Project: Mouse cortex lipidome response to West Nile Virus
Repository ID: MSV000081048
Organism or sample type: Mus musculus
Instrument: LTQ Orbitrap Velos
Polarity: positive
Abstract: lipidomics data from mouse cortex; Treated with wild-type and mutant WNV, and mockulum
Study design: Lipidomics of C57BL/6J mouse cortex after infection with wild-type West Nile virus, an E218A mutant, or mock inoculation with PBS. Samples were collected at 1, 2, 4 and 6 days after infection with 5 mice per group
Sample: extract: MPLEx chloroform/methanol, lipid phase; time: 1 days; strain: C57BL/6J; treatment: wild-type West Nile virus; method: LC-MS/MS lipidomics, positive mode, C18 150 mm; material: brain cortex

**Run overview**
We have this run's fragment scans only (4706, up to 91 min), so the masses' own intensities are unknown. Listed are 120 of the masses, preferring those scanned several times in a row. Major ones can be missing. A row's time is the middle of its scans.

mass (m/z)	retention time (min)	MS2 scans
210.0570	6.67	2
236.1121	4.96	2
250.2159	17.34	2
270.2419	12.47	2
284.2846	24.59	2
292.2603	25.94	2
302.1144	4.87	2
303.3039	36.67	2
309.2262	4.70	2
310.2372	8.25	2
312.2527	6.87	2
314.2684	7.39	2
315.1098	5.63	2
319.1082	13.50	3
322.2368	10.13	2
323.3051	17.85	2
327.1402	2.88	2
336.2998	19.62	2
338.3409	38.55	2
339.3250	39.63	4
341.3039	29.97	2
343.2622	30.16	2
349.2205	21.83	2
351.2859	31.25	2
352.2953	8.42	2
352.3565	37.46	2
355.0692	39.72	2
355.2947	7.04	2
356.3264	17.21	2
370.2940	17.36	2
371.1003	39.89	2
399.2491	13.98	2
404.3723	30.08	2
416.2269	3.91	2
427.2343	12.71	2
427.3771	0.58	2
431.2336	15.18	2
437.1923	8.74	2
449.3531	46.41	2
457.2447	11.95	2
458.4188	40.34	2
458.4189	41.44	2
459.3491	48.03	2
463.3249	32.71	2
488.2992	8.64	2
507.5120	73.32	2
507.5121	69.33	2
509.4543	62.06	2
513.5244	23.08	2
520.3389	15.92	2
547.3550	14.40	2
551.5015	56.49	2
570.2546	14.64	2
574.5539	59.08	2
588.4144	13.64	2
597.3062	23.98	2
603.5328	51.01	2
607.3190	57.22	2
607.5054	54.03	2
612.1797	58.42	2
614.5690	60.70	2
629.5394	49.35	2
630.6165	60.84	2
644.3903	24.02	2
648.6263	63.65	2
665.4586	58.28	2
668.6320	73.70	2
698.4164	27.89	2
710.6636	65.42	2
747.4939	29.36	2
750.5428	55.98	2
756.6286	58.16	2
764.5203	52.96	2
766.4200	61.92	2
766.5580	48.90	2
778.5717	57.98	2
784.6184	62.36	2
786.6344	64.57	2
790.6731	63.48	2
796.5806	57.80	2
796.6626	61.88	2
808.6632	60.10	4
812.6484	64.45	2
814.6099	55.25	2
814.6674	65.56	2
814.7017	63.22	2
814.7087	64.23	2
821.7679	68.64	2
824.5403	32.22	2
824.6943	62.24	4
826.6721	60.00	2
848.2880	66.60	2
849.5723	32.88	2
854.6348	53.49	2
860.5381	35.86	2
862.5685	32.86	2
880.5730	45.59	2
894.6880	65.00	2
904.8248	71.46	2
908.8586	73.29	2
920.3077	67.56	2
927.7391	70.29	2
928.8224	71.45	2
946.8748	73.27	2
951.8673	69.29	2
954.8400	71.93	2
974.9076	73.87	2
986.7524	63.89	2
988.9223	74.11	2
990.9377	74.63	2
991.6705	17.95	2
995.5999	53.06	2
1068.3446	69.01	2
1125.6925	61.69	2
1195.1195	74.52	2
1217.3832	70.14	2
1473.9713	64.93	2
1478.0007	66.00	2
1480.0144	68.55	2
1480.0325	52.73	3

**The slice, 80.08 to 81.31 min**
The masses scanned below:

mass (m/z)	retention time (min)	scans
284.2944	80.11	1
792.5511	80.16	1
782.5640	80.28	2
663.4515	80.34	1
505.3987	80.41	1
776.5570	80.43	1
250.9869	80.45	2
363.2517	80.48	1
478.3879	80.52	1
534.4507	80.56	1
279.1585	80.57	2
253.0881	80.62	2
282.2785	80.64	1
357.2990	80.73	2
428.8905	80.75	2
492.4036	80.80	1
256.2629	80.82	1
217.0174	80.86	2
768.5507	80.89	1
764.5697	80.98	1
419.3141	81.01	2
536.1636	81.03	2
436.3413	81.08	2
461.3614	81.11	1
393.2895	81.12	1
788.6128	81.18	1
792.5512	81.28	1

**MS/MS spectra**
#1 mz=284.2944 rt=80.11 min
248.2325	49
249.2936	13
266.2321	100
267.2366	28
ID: Best ion formula, uncertain: C18H38NO+.

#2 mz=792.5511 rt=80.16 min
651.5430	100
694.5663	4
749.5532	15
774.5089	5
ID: The ion is C45H79NO8P+.

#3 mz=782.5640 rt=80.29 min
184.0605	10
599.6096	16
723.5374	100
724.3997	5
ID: The ion is C42H82NNaO8P+. This scan alone may not settle the call.

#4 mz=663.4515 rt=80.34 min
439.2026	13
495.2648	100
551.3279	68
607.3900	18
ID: Likely Tris(2,4-di-tert-butylphenyl)phosphate, CC(C)(C)c1ccc(OP(=O)(Oc2ccc(C(C)(C)C)cc2C(C)(C)C)Oc2ccc(C(C)(C)C)cc2C(C)(C)C)c(C(C)(C)C)c1 (C42H63O4P, [M+H]+). Class: Organic phosphoric acids and derivatives.
Chance of each structure for C42H63O4P [M+H]+:
- Tris(2,4-di-tert-butylphenyl)phosphate, CC(C)(C)c1ccc(OP(=O)(Oc2ccc(C(C)(C)C)cc2C(C)(C)C)Oc2ccc(C(C)(C)C)cc2C(C)(C)C)c(C(C)(C)C)c1, p=0.80
- tris(3,5-ditert-butylphenyl) phosphate, CC(C)(C)c1cc(OP(=O)(Oc2cc(C(C)(C)C)cc(C(C)(C)C)c2)Oc2cc(C(C)(C)C)cc(C(C)(C)C)c2)cc(C(C)(C)C)c1, p=0.04
- none of these, p=0.16
Fragment ions:
- 439.2026: C26H32O4P+
- 495.2648: C30H40O4P+
- 551.3279: C34H48O4P+
- 607.3900: C38H56O4P+ loss of C4H8

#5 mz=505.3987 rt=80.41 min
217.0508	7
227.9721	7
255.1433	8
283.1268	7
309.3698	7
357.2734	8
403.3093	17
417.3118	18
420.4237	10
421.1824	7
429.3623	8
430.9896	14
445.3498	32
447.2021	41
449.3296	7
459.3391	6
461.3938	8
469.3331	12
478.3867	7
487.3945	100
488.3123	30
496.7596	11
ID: Best ion formula, uncertain: C30H53N2O4+.

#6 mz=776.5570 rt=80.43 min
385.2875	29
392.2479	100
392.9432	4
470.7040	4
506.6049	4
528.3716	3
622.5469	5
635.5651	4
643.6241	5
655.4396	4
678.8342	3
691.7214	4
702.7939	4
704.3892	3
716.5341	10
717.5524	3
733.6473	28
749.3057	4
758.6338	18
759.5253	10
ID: Best ion formula, uncertain: C45H79NO7P+. This scan alone may not settle the call.
Fragment ions:
- 716.5341: C43H75NO5P+ loss of C2H4O2

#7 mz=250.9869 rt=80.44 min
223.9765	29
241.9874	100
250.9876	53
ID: Reads as inorganic or metal-containing ion.

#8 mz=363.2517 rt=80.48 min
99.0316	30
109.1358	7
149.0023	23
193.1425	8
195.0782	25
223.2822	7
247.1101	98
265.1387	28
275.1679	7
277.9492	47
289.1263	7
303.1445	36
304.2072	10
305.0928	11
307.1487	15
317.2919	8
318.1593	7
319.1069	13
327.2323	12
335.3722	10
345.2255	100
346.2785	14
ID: Best ion formula, uncertain: C22H35O4+. Some main peaks are unassigned, so the spectrum may be mixed.

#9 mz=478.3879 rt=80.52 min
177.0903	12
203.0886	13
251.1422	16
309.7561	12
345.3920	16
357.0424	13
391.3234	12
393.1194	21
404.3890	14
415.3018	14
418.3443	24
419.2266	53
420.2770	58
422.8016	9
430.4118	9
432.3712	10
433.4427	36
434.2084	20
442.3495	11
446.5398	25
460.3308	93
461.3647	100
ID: Best ion formula, uncertain: C29H52NO4+. This scan alone may not settle the call.

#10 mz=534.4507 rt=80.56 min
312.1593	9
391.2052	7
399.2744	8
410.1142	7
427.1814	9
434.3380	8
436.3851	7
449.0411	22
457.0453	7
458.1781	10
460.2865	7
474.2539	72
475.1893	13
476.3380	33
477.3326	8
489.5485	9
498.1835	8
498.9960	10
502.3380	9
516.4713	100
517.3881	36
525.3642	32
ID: Best ion formula, uncertain: C33H60NO4+. This scan alone may not settle the call. Some main peaks are unassigned, so the spectrum may be mixed.

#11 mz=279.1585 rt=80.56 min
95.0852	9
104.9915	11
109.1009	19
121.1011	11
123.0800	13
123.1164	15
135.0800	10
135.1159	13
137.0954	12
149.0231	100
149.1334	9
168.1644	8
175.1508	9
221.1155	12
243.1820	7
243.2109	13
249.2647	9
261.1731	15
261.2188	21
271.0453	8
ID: Ion C16H23O4+, likely [M+H]+ of C16H22O4; structure open. Class: Benzene and substituted derivatives.
Fragment ions:
- 95.0852: C7H11+
- 109.1009: C8H13+
- 121.1011: C9H13+
- 123.0800: C8H11O+
- 123.1164: C9H15+
- 135.0800: C9H11O+
- 135.1159: C10H15+
- 137.0954: C9H13O+
- 149.0231: C8H5O3+

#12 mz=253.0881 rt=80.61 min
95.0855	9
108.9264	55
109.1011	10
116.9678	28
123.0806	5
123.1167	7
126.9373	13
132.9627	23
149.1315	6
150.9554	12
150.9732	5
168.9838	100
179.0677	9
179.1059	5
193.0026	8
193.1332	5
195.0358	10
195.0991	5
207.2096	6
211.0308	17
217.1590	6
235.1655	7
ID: Small ions: 123.1167 C9H15+, 109.1011 C8H13+, 95.0855 C7H11+. No formula scored well. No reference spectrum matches.

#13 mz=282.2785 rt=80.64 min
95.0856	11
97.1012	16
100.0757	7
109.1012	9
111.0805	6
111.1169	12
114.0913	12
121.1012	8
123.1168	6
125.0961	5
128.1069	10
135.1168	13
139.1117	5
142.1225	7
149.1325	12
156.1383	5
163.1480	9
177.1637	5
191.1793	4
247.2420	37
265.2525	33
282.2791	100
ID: Tentatively the lipid FA 18:1 amide (C18H35NO, [M+H]+).
Fragment ions:
- 95.0856: C7H11+
- 97.1012: C7H13+
- 100.0757: C5H10NO+
- 109.1012: C8H13+
- 111.0805: C7H11O+
- 111.1169: C8H15+
- 114.0913: C6H12NO+
- 121.1012: C9H13+
- 123.1168: C9H15+
- 125.0961: C8H13O+
- 128.1069: C7H14NO+
- 135.1168: C10H15+
- 139.1117: C9H15O+
- 142.1225: C8H16NO+
- 149.1325: C11H17+
- 156.1383: C9H18NO+
- 247.2420: C18H31+ loss of H2O + NH3
- 265.2525: C18H33O+ loss of NH3
- 282.2791: precursor

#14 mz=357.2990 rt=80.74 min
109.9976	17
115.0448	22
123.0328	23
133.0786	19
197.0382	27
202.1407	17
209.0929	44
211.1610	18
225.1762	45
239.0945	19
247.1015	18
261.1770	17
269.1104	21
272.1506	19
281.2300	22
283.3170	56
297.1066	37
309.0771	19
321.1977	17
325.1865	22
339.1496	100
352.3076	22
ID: Best ion formula, uncertain: C21H41O4+. This scan alone may not settle the call.

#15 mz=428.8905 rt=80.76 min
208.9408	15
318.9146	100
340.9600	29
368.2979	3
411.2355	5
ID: Likely Tris(1,3-dichloro-2-propyl) phosphate, O=P(OC(CCl)CCl)(OC(CCl)CCl)OC(CCl)CCl (C9H15Cl6O4P, [M+H]+). Class: Organic phosphoric acids and derivatives. This scan alone may not settle the call.
Chance of each structure for C9H15Cl6O4P [M+H]+:
- Tris(1,3-dichloro-2-propyl) phosphate, O=P(OC(CCl)CCl)(OC(CCl)CCl)OC(CCl)CCl, p=0.75
- none of these, p=0.25

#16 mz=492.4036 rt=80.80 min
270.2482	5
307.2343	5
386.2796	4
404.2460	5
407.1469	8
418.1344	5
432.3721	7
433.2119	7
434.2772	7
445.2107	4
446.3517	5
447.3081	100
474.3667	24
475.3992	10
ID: Best ion formula, uncertain: C30H54NO4+. This scan alone may not settle the call.

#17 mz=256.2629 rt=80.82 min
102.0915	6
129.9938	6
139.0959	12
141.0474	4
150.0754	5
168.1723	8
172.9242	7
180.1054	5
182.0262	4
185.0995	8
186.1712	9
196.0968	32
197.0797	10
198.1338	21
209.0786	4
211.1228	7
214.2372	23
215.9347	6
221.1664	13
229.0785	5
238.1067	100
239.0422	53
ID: Best ion formula, uncertain: C16H34NO+. This scan alone may not settle the call.

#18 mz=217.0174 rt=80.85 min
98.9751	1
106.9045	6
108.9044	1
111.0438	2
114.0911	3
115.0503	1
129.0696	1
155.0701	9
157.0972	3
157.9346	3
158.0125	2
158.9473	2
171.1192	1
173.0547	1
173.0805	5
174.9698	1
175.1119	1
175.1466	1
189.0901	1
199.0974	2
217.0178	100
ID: Small ions: 111.0438 C6H7O2+. No formula scored well. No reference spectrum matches.

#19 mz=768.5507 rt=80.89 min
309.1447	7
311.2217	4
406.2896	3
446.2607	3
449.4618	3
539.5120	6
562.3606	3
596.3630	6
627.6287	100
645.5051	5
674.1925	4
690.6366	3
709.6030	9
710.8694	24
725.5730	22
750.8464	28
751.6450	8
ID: Best ion formula, uncertain: C43H79NO8P+. Some main peaks are unassigned, so the spectrum may be mixed.

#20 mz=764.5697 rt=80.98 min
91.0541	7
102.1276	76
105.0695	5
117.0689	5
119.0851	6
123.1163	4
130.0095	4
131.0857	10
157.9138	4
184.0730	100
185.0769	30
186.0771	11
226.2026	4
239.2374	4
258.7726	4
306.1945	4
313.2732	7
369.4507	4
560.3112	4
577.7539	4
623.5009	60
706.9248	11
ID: Small ions: 131.0857 C10H11+, 119.0851 C9H11+, 105.0695 C8H9+, 102.1276 C6H16N+, 91.0541 C7H7+. No formula scored well. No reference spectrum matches.

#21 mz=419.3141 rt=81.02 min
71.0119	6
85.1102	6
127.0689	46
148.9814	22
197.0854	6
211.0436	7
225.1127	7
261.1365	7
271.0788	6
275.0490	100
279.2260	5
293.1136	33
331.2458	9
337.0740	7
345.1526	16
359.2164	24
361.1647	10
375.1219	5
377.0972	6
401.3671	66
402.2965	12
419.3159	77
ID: Best ion formula, uncertain: C26H43O4+. This scan alone may not settle the call. Some main peaks are unassigned, so the spectrum may be mixed.

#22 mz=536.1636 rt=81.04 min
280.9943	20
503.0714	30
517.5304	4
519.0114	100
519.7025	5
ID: Reads as siloxane background ion. This scan alone may not settle the call.

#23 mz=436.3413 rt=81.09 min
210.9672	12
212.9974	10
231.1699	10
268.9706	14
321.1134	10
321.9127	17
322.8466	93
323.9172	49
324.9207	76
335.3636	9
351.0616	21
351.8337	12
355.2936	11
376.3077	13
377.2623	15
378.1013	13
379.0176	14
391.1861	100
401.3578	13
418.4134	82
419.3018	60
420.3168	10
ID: Best ion formula, uncertain: C26H46NO4+. Some main peaks are unassigned, so the spectrum may be mixed.

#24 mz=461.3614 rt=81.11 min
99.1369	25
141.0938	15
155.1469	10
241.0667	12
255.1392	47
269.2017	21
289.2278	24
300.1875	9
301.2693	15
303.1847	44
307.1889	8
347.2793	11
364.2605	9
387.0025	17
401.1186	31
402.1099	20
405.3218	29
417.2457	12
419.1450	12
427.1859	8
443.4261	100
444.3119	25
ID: Best ion formula, uncertain: C29H49O4+. This scan alone may not settle the call. Some main peaks are unassigned, so the spectrum may be mixed.

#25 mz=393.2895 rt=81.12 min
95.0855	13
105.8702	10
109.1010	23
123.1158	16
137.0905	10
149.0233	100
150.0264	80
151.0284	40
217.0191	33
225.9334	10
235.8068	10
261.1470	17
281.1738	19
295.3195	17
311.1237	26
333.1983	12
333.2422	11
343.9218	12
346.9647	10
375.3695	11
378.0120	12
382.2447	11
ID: Small ions: 109.1010 C8H13+, 95.0855 C7H11+. No formula scored well. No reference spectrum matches.

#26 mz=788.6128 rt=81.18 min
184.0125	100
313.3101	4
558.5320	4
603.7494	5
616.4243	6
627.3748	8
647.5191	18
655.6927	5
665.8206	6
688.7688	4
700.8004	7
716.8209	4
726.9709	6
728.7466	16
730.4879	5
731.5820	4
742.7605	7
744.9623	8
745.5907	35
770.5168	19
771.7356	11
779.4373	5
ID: Best ion formula, uncertain: C44H87NO8P+. Class: Glycerophospholipids.

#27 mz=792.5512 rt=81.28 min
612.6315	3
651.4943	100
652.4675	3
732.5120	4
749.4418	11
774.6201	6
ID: Tentatively the lipid PA 42:7 (C45H75O8P, [M+NH4]+).
Fragment ions:
- 651.4943: C35H72O8P+

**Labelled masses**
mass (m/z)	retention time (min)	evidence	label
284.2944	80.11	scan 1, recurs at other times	tentatively C18H38NO+ (perhaps background, or a peak's tail)
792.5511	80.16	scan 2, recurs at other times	probably C45H79NO8P+ (perhaps background, or a peak's tail)
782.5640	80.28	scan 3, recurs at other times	probably C42H82NNaO8P+ (perhaps background, or a peak's tail)
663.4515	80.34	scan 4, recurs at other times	likely Tris(2,4-di-tert-butylphenyl)phosphate, C42H63O4P [M+H]+, usually a lab contaminant (perhaps background, or a peak's tail)
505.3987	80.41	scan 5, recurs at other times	tentatively C30H53N2O4+ (perhaps background, or a peak's tail)
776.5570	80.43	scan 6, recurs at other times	tentatively C45H79NO7P+ (perhaps background, or a peak's tail)
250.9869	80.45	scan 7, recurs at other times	probably an inorganic or metal-containing ion (perhaps background, or a peak's tail)
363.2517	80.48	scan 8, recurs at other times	tentatively C22H35O4+ (the spectrum may be mixed) (perhaps background, or a peak's tail)
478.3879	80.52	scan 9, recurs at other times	tentatively C29H52NO4+ (perhaps background, or a peak's tail)
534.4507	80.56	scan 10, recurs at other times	tentatively C33H60NO4+ (the spectrum may be mixed) (perhaps background, or a peak's tail)
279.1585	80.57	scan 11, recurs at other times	probably C16H22O4 [M+H]+ (perhaps background, or a peak's tail)
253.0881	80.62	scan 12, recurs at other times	unlabelled (perhaps background, or a peak's tail)
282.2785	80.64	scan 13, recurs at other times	tentatively FA 18:1 amide, C18H35NO [M+H]+, usually a lab contaminant (perhaps background, or a peak's tail)
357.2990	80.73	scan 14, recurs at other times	tentatively C21H41O4+ (perhaps background, or a peak's tail)
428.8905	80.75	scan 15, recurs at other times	likely Tris(1,3-dichloro-2-propyl) phosphate, C9H15Cl6O4P [M+H]+, usually a lab contaminant (perhaps background, or a peak's tail)
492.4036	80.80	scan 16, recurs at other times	tentatively C30H54NO4+ (perhaps background, or a peak's tail)
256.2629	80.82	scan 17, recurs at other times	tentatively C16H34NO+ (perhaps background, or a peak's tail)
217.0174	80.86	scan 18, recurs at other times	unlabelled (perhaps background, or a peak's tail)
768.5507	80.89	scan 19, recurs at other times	tentatively C43H79NO8P+ (the spectrum may be mixed) (perhaps background, or a peak's tail)
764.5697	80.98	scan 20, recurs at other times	unlabelled (perhaps background, or a peak's tail)
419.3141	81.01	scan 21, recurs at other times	tentatively C26H43O4+ (the spectrum may be mixed) (perhaps background, or a peak's tail)
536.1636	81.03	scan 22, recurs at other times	probably a siloxane background ion (perhaps background, or a peak's tail)
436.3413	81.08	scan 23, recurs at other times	tentatively C26H46NO4+ (the spectrum may be mixed) (perhaps background, or a peak's tail)
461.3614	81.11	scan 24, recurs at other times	tentatively C29H49O4+ (the spectrum may be mixed) (perhaps background, or a peak's tail)
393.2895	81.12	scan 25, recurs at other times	unlabelled (perhaps background, or a peak's tail)
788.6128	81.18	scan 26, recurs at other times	tentatively C44H87NO8P+ (perhaps background, or a peak's tail)
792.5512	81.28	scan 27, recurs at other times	tentatively PA 42:7, C45H75O8P [M+NH4]+ (perhaps background, or a peak's tail)